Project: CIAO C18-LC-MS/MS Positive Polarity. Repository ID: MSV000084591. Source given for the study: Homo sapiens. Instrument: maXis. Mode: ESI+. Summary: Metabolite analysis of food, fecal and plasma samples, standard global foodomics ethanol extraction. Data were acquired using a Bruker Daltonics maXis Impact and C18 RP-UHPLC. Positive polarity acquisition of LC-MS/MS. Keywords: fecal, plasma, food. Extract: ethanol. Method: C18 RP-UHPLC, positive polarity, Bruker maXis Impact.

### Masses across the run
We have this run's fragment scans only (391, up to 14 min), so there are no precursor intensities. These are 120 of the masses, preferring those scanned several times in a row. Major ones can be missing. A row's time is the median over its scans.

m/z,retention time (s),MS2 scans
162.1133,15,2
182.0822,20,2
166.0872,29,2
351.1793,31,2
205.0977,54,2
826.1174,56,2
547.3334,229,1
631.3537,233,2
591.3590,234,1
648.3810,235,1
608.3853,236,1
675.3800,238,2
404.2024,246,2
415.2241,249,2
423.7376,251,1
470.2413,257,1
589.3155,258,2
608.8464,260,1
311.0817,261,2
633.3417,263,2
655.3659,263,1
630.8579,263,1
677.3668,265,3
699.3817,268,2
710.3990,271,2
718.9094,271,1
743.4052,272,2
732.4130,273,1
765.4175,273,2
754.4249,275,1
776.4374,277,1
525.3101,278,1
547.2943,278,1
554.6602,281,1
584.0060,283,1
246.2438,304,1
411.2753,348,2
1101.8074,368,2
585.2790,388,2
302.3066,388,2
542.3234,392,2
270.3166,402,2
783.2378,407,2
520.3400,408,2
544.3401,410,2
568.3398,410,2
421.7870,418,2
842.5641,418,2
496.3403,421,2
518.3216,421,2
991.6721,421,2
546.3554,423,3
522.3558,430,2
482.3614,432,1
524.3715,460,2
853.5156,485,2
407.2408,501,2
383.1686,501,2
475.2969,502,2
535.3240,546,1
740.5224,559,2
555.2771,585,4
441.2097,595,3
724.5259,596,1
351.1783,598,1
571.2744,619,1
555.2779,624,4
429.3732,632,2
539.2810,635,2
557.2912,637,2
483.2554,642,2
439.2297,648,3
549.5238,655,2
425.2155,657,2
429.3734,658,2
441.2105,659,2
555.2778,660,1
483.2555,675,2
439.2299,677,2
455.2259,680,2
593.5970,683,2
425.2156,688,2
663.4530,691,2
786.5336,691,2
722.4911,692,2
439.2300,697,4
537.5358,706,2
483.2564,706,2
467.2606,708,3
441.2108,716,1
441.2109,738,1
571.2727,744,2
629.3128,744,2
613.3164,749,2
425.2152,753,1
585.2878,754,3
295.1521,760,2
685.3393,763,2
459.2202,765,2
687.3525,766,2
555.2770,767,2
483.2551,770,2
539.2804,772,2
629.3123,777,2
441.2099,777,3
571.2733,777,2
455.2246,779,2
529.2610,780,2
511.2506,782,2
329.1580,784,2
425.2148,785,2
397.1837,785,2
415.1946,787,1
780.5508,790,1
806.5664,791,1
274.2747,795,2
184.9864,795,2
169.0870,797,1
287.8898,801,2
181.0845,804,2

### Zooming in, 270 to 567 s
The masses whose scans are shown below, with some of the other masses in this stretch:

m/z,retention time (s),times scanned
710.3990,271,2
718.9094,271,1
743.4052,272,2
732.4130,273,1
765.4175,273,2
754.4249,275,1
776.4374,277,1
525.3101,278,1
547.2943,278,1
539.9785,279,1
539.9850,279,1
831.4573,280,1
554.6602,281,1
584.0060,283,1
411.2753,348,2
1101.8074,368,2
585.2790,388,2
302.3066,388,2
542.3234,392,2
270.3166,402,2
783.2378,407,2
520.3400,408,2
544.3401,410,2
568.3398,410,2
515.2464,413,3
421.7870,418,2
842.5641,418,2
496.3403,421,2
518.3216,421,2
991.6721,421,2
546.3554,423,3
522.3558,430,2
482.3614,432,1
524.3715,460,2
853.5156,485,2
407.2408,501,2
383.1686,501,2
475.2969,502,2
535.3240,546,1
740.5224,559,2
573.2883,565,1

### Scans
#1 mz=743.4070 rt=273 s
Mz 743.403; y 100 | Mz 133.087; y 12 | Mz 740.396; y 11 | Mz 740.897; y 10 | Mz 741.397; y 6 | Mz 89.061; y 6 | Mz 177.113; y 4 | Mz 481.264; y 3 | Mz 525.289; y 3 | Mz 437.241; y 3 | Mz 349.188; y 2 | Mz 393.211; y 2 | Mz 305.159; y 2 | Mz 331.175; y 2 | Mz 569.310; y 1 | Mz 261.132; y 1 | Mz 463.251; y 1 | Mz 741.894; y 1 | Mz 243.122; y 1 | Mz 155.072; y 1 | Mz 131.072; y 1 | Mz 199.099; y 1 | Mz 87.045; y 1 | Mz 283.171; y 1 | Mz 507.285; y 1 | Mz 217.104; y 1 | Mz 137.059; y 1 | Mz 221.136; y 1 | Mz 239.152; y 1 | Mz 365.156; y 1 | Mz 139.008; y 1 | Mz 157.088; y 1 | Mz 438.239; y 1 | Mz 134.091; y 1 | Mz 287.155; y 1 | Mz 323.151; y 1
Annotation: By mass alone: 89.061 C4H9O2+, 87.045 C4H7O2+. Possible markers: 89.061 (polyethylene glycol unit). No confident formula. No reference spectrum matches.

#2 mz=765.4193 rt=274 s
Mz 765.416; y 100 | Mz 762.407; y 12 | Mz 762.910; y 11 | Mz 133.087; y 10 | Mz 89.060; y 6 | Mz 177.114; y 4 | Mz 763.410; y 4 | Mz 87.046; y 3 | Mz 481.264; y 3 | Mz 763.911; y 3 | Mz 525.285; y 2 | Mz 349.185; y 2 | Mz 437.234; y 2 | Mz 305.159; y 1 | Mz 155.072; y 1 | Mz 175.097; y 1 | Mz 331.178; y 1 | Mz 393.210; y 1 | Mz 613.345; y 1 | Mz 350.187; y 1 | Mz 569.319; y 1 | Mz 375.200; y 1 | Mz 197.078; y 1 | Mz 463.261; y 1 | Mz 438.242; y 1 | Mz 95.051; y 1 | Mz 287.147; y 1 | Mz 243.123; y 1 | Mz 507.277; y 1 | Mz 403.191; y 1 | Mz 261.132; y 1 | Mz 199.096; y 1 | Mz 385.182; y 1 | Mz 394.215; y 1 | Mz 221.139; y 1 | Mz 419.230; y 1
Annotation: By mass alone: 95.051 C6H7O+, 89.060 C4H9O2+, 87.046 C4H7O2+. Possible markers: 89.060 (polyethylene glycol unit). No confident formula. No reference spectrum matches.

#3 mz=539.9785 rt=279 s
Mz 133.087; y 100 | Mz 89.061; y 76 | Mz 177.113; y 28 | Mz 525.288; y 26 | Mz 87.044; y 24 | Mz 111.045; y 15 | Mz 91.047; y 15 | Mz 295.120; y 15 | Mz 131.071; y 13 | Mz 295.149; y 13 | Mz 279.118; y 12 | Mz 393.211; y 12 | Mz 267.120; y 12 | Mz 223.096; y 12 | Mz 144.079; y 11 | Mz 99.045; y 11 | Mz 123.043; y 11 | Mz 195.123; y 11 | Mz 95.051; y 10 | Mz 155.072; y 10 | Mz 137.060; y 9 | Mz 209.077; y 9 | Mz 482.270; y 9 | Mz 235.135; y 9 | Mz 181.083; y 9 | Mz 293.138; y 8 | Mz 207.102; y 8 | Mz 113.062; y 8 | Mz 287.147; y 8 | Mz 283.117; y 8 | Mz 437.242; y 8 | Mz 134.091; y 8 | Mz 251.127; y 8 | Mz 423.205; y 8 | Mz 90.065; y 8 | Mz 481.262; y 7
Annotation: By mass alone: 95.051 C6H7O+, 89.061 C4H9O2+, 87.044 C4H7O2+. Possible markers: 89.061 (polyethylene glycol unit). No confident formula. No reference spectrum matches.

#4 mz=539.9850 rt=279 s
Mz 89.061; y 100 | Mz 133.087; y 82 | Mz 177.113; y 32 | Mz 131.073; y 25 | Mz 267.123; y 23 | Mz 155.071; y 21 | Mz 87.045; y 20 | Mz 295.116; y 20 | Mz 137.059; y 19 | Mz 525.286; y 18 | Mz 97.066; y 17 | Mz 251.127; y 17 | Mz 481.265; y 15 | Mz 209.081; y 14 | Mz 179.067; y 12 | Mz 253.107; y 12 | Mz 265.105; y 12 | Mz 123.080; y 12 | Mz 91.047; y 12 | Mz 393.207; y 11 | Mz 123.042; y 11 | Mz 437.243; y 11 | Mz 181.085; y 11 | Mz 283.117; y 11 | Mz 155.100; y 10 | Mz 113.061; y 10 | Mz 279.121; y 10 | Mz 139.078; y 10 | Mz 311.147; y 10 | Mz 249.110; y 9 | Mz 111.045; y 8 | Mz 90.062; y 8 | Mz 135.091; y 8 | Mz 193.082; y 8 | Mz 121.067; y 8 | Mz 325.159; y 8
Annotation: By mass alone: 89.061 C4H9O2+, 87.045 C4H7O2+. Possible markers: 89.061 (polyethylene glycol unit). No confident formula. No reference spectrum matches.

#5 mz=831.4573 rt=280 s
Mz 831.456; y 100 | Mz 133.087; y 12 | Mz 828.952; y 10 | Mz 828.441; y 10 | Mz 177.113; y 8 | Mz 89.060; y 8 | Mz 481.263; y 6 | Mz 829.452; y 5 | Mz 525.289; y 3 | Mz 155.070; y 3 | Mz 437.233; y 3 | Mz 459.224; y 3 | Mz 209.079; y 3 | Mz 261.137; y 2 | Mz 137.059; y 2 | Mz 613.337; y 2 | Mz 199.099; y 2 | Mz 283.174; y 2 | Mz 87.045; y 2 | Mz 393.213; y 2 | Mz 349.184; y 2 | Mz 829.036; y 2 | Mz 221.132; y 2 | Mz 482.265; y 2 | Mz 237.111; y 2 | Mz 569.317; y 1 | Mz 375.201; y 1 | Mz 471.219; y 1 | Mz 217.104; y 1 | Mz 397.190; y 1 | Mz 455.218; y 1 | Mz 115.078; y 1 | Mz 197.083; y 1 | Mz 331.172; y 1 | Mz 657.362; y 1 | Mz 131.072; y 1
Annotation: By mass alone: 89.060 C4H9O2+, 87.045 C4H7O2+. Possible markers: 89.060 (polyethylene glycol unit). No confident formula. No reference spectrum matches.

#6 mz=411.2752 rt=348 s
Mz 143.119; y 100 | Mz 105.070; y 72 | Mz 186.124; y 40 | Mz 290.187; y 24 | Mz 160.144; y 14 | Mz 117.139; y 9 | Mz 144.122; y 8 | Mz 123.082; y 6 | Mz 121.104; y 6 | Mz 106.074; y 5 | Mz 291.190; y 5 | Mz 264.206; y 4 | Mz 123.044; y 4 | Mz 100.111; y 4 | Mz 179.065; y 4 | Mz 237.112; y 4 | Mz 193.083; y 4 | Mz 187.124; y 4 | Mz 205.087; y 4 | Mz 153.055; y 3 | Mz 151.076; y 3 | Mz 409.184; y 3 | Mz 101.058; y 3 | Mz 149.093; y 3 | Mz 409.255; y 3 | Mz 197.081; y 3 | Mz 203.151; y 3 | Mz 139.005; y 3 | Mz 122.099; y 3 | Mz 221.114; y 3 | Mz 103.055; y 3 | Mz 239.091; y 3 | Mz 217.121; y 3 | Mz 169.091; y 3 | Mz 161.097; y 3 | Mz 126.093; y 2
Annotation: Likely CC(NC(=O)NCCCCCCNC(=O)NC(C)c1ccccc1)c1ccccc1 (C24H34N4O2, [M+H]+). Class: Benzene and substituted derivatives.
Peaks:
- 105.070 C8H9+
- 117.139 C6H17N2+
- 121.104 C9H13+
- 143.119 C7H15N2O+
- 186.124 C8H16N3O2+
- 290.187 C16H24N3O2+
Ranked candidates for C24H34N4O2 [M+H]+:
- CC(NC(=O)NCCCCCCNC(=O)NC(C)c1ccccc1)c1ccccc1: 76%
- not listed: 24%

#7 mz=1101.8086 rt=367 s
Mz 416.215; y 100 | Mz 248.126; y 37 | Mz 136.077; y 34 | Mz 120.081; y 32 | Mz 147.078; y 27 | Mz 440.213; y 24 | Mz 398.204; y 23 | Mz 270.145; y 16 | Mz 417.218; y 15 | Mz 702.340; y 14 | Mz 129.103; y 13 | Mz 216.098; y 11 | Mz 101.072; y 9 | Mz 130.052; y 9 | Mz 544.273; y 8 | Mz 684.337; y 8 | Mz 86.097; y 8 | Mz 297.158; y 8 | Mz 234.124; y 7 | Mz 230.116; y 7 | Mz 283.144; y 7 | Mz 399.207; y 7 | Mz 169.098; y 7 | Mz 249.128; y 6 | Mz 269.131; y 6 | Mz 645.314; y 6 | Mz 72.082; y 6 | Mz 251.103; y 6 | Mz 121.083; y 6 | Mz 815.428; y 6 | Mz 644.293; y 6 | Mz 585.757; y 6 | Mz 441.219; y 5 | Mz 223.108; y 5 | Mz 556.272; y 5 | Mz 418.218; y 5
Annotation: By mass alone: 101.072 C4H9N2O+, 86.097 C5H12N+, 72.082 C4H10N+. No confident formula. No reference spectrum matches.

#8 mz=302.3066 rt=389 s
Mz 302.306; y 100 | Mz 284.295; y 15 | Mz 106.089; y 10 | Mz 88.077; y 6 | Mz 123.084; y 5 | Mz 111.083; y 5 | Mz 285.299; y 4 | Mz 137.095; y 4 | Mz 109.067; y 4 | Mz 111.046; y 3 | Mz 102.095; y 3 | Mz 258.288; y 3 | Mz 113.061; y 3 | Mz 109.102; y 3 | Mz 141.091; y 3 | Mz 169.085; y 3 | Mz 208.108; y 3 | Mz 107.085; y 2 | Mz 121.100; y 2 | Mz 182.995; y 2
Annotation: Ion C18H40NO2+, likely [M+H]+ of C18H39NO2; structure open.

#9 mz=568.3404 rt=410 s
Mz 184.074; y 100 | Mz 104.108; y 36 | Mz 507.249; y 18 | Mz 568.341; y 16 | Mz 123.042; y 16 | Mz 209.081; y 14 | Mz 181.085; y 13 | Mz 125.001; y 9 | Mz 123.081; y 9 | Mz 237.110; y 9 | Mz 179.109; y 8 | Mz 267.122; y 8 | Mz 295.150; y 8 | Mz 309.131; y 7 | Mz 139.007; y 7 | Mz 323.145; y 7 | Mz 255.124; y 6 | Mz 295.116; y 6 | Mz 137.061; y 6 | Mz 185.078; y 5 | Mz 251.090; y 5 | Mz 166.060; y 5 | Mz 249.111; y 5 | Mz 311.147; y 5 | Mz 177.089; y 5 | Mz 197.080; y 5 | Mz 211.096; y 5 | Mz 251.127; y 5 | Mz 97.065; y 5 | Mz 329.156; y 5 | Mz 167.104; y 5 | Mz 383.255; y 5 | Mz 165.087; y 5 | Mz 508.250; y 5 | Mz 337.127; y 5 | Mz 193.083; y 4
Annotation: Likely the lipid LPC 22:6 (C30H50NO7P, [M+H]+).
Peaks:
- 97.065 C6H9O+
- 104.108 C5H14NO+
- 125.001 C2H6O4P+
- 179.109 C11H15O2+
- 184.074 C5H15NO4P+
- 249.111 C14H17O4+
- 251.090 C20H11+
- 295.116 C22H15O+
- 309.131 C23H17O+
- 311.147 C23H19O+
- 323.145 C17H24O4P+
- 329.156 C16H26O5P+
- 383.255 C18H40O6P+
- 568.341 C30H51NO7P+ precursor

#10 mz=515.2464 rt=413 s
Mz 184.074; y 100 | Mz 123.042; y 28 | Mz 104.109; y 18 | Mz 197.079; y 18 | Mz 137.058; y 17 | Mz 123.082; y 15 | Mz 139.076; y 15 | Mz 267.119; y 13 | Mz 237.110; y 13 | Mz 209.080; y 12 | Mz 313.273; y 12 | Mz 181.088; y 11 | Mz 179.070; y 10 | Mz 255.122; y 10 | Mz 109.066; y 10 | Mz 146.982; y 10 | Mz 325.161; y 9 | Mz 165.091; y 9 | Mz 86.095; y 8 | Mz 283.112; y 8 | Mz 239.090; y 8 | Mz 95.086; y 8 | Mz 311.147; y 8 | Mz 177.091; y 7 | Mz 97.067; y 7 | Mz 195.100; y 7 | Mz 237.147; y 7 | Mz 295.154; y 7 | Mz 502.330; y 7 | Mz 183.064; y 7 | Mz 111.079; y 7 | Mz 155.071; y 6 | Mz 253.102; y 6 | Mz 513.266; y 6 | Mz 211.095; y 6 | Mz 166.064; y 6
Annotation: By mass alone: 104.109 C5H14NO+, 95.086 C7H11+. Possible markers: 104.109 (choline). No confident formula. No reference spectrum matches.

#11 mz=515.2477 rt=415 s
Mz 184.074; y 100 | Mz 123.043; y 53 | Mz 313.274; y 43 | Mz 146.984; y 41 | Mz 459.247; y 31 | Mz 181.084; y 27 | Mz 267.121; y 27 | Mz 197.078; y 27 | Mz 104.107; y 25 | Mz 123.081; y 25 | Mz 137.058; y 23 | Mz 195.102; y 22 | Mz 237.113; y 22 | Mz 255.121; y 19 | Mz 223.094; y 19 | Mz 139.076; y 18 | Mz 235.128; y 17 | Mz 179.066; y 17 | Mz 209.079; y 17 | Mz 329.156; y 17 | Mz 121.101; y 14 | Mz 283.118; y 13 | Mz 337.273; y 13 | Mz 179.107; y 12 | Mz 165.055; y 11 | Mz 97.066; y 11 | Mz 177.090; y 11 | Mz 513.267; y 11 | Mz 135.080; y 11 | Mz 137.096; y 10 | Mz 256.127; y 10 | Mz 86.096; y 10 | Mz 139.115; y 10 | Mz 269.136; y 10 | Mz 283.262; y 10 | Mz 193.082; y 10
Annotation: By mass alone: 104.107 C5H14NO+, 86.096 C5H12N+. Possible markers: 104.107 (choline). No confident formula. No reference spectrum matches.

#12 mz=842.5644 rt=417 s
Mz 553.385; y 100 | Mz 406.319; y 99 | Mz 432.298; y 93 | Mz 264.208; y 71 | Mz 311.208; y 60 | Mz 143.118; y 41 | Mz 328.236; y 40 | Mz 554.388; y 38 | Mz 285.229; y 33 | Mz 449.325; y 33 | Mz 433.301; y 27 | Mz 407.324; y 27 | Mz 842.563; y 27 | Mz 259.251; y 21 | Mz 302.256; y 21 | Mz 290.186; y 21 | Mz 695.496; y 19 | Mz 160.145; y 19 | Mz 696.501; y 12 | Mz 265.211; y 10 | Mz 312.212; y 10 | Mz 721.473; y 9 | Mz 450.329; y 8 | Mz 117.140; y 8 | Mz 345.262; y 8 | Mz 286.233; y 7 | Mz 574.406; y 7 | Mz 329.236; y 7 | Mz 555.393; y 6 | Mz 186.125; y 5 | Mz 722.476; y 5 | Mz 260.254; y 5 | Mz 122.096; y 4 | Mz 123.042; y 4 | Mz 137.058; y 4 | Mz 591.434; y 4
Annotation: By mass alone: 160.145 C7H18N3O+, 117.140 C6H17N2+. No confident formula. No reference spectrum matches.

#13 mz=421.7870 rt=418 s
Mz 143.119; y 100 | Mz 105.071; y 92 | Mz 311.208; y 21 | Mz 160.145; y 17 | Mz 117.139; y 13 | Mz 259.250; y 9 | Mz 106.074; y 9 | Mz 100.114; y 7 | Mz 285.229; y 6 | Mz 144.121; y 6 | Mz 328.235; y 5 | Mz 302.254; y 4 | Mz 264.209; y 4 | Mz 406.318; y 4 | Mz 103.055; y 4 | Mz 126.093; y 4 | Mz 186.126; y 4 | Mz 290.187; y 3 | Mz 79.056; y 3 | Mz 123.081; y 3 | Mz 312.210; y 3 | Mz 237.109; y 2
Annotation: By mass alone: 160.145 C7H18N3O+, 117.139 C6H17N2+, 105.071 C8H9+, 100.114 C6H14N+. No confident formula. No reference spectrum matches.

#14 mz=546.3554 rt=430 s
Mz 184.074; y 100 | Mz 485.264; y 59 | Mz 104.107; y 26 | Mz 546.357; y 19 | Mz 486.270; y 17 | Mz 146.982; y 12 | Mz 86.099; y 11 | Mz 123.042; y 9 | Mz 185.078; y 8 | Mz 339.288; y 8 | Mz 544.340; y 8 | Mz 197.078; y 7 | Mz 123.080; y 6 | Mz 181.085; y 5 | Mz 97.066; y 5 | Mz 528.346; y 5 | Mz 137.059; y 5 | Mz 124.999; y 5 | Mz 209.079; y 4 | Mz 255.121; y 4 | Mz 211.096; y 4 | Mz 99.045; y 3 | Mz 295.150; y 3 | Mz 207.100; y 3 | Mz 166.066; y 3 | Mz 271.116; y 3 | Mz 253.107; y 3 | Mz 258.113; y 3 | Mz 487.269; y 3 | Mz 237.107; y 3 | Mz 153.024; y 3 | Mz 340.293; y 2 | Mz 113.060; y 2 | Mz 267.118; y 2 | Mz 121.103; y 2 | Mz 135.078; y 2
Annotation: A weak lead: LPC 20:3, C28H52NO7P, [M+H]+.
Peaks:
- 97.066 C6H9O+
- 104.107 C5H14NO+
- 184.074 C5H15NO4P+
- 528.346 C28H51NO6P+ (H2O lost)
- 546.357 C28H53NO7P+ precursor

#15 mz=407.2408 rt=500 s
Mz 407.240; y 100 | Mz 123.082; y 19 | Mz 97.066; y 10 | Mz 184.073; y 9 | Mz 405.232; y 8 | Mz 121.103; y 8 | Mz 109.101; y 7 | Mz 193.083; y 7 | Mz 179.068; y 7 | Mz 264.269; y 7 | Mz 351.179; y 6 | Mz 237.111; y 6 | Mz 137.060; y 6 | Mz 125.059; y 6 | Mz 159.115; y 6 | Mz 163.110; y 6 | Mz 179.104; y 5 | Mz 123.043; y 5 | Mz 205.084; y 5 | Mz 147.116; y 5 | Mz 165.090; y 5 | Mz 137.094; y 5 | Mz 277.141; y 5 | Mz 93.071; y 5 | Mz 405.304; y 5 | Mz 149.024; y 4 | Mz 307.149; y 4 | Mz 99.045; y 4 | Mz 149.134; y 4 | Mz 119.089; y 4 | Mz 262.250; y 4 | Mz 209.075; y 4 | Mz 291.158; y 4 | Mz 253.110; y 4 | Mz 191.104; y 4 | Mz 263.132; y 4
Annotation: Losses from the precursor: C4H8 to 351.179. By mass alone: 149.134 C11H17+, 121.103 C9H13+, 93.071 C7H9+. No confident formula. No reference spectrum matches.

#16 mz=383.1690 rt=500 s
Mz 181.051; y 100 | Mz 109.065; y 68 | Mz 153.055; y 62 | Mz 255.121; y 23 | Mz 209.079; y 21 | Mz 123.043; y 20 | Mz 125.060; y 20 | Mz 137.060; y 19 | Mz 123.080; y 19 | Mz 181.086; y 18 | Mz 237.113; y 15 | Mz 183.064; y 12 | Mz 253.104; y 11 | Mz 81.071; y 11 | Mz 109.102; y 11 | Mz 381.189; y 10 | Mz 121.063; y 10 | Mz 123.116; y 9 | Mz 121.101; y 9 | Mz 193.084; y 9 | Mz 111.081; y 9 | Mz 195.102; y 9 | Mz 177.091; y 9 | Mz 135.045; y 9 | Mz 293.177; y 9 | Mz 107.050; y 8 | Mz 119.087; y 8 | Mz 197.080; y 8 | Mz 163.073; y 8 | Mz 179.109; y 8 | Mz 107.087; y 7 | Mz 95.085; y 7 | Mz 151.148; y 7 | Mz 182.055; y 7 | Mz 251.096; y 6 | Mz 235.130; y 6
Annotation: Ion formula probably C19H27O8+. This spectrum alone may not be enough to confirm it.
Peaks:
- 81.071 C6H9+
- 95.085 C7H11+
- 107.050 C7H7O+
- 107.087 C8H11+
- 109.065 C7H9O+
- 109.102 C8H13+
- 111.081 C7H11O+
- 119.087 C9H11+
- 121.101 C9H13+
- 123.116 C9H15+
- 125.060 C7H9O2+
- 135.045 C8H7O2+
- 151.148 C11H19+
- 153.055 C8H9O3+
- 177.091 C11H13O2+
- 179.109 C11H15O2+
- 181.051 C9H9O4+
- 293.177 C17H25O4+ (C2H2O4 lost)

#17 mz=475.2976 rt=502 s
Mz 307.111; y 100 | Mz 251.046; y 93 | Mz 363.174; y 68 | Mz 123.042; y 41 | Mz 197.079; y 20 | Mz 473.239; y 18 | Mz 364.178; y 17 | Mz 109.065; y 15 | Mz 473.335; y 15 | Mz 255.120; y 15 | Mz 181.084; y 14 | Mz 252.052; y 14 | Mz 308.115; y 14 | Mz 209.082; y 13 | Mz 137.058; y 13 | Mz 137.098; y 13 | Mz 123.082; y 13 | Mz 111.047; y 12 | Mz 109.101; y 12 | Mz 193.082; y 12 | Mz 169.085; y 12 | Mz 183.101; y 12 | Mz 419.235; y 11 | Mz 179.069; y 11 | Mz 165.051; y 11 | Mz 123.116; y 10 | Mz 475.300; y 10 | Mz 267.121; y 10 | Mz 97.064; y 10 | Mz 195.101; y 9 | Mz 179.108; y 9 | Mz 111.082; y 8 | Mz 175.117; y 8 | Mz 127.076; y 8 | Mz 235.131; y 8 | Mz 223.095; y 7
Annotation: Ion C28H44O4P+, likely [M+H]+ of C28H43O4P; structure open.
Peaks:
- 97.064 C6H9O+
- 109.065 C7H9O+
- 109.101 C8H13+
- 111.082 C7H11O+
- 123.116 C9H15+
- 137.098 C9H13O+
- 251.046 C12H12O4P+
- 307.111 C16H20O4P+
- 363.174 C20H28O4P+
- 419.235 C24H36O4P+ (C4H8 lost)
- 475.300 C28H44O4P+ precursor
Ranked candidates for C28H43O4P [M+H]+:
- bis(2,4-ditert-butylphenyl) hydrogen phosphate, CC(C)(C)c1ccc(OP(=O)(O)Oc2ccc(C(C)(C)C)cc2C(C)(C)C)c(C(C)(C)C)c1: 44%
- bis(2,6-ditert-butylphenyl) hydrogen phosphate, CC(C)(C)c1cccc(C(C)(C)C)c1OP(=O)(O)Oc1c(C(C)(C)C)cccc1C(C)(C)C: 7%
- bis(4-tert-butylphenyl) 2-ethylhexyl phosphate, CCCCC(CC)COP(=O)(Oc1ccc(C(C)(C)C)cc1)Oc1ccc(C(C)(C)C)cc1: 4%
- CC(C)(C)CC(C)(C)c1ccc(OP(=O)(O)Oc2ccc(C(C)(C)CC(C)(C)C)cc2)cc1: 3%
- not listed: 42%

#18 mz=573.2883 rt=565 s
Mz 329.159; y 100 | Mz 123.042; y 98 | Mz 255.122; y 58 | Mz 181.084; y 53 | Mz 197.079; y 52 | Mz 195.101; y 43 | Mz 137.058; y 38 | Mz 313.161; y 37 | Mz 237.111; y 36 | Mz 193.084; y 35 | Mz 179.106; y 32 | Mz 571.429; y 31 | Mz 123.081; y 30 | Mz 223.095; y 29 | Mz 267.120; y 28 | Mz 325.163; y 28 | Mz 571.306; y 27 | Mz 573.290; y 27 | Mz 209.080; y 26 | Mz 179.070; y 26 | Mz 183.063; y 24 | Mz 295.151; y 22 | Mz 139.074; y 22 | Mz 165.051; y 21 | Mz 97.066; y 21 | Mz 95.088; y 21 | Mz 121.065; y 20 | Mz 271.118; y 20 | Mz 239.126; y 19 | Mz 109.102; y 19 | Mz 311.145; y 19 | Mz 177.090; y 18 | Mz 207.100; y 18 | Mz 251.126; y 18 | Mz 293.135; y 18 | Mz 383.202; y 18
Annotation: By mass alone: 109.102 C8H13+, 95.088 C7H11+. Candidate ion formulas, none certain: C26H46NaO12+, score 0.10. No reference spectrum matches.

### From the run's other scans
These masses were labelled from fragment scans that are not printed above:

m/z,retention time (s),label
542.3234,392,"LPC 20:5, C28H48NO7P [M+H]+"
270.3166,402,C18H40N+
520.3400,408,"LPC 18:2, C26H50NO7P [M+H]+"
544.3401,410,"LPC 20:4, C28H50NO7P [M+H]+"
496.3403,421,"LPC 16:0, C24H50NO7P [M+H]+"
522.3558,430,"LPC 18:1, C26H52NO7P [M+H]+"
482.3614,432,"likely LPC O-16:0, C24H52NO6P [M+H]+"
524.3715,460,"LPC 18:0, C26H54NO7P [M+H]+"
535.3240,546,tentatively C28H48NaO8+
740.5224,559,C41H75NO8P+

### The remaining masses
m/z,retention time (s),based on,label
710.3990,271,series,"likely an ethoxylated polymer, in a series with steps of C2H4O"
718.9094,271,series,"likely an ethoxylated polymer, in a series with steps of C2H4O"
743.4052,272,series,"likely an ethoxylated polymer, in a series with steps of C2H4O"
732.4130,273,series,"likely an ethoxylated polymer, in a series with steps of C2H4O"
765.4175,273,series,"likely an ethoxylated polymer, in a series with steps of C2H4O"
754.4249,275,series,"likely an ethoxylated polymer, in a series with steps of C2H4O"
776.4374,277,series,"likely an ethoxylated polymer, in a series with steps of C2H4O"
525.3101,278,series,"likely an ethoxylated polymer, in a series with steps of C2H4O"
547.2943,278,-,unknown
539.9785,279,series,"likely an ethoxylated polymer, in a series with steps of C2H4O"
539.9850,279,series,"likely an ethoxylated polymer, in a series with steps of C2H4O"
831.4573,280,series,"likely an ethoxylated polymer, in a series with steps of C2H4O"
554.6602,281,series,"likely an ethoxylated polymer, in a series with steps of C2H4O"
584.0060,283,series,"likely an ethoxylated polymer, in a series with steps of C2H4O"
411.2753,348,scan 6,"likely CC(NC(=O)NCCCCCCNC(=O)NC(C)c1ccccc1)c1ccccc1, C24H34N4O2 [M+H]+"
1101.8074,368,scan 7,unknown
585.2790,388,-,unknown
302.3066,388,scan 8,probably C18H39NO2 [M+H]+
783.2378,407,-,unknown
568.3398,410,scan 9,"likely LPC 22:6, C30H50NO7P [M+H]+"
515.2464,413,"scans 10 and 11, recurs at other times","unknown (perhaps background, or a peak's tail)"
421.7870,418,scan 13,unknown
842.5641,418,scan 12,unknown
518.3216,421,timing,probably [M+Na]+ of the molecule that gives 496.3403 (LPC 16:0)
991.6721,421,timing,probably [2M+H]+ of the molecule that gives 496.3403 (LPC 16:0)
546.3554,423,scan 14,"tentatively LPC 20:3, C28H52NO7P [M+H]+"
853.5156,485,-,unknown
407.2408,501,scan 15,unknown
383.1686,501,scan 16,tentatively C19H27O8+
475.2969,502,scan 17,probably C28H43O4P [M+H]+
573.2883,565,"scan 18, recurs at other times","unknown (perhaps background, or a peak's tail)"

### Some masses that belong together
- At 421 s, 3 masses probably come from one molecule, LPC 16:0 (C24H50NO7P): 496.3403 [M+H]+, 518.3216 [M+Na]+ and 991.6721 [2M+H]+.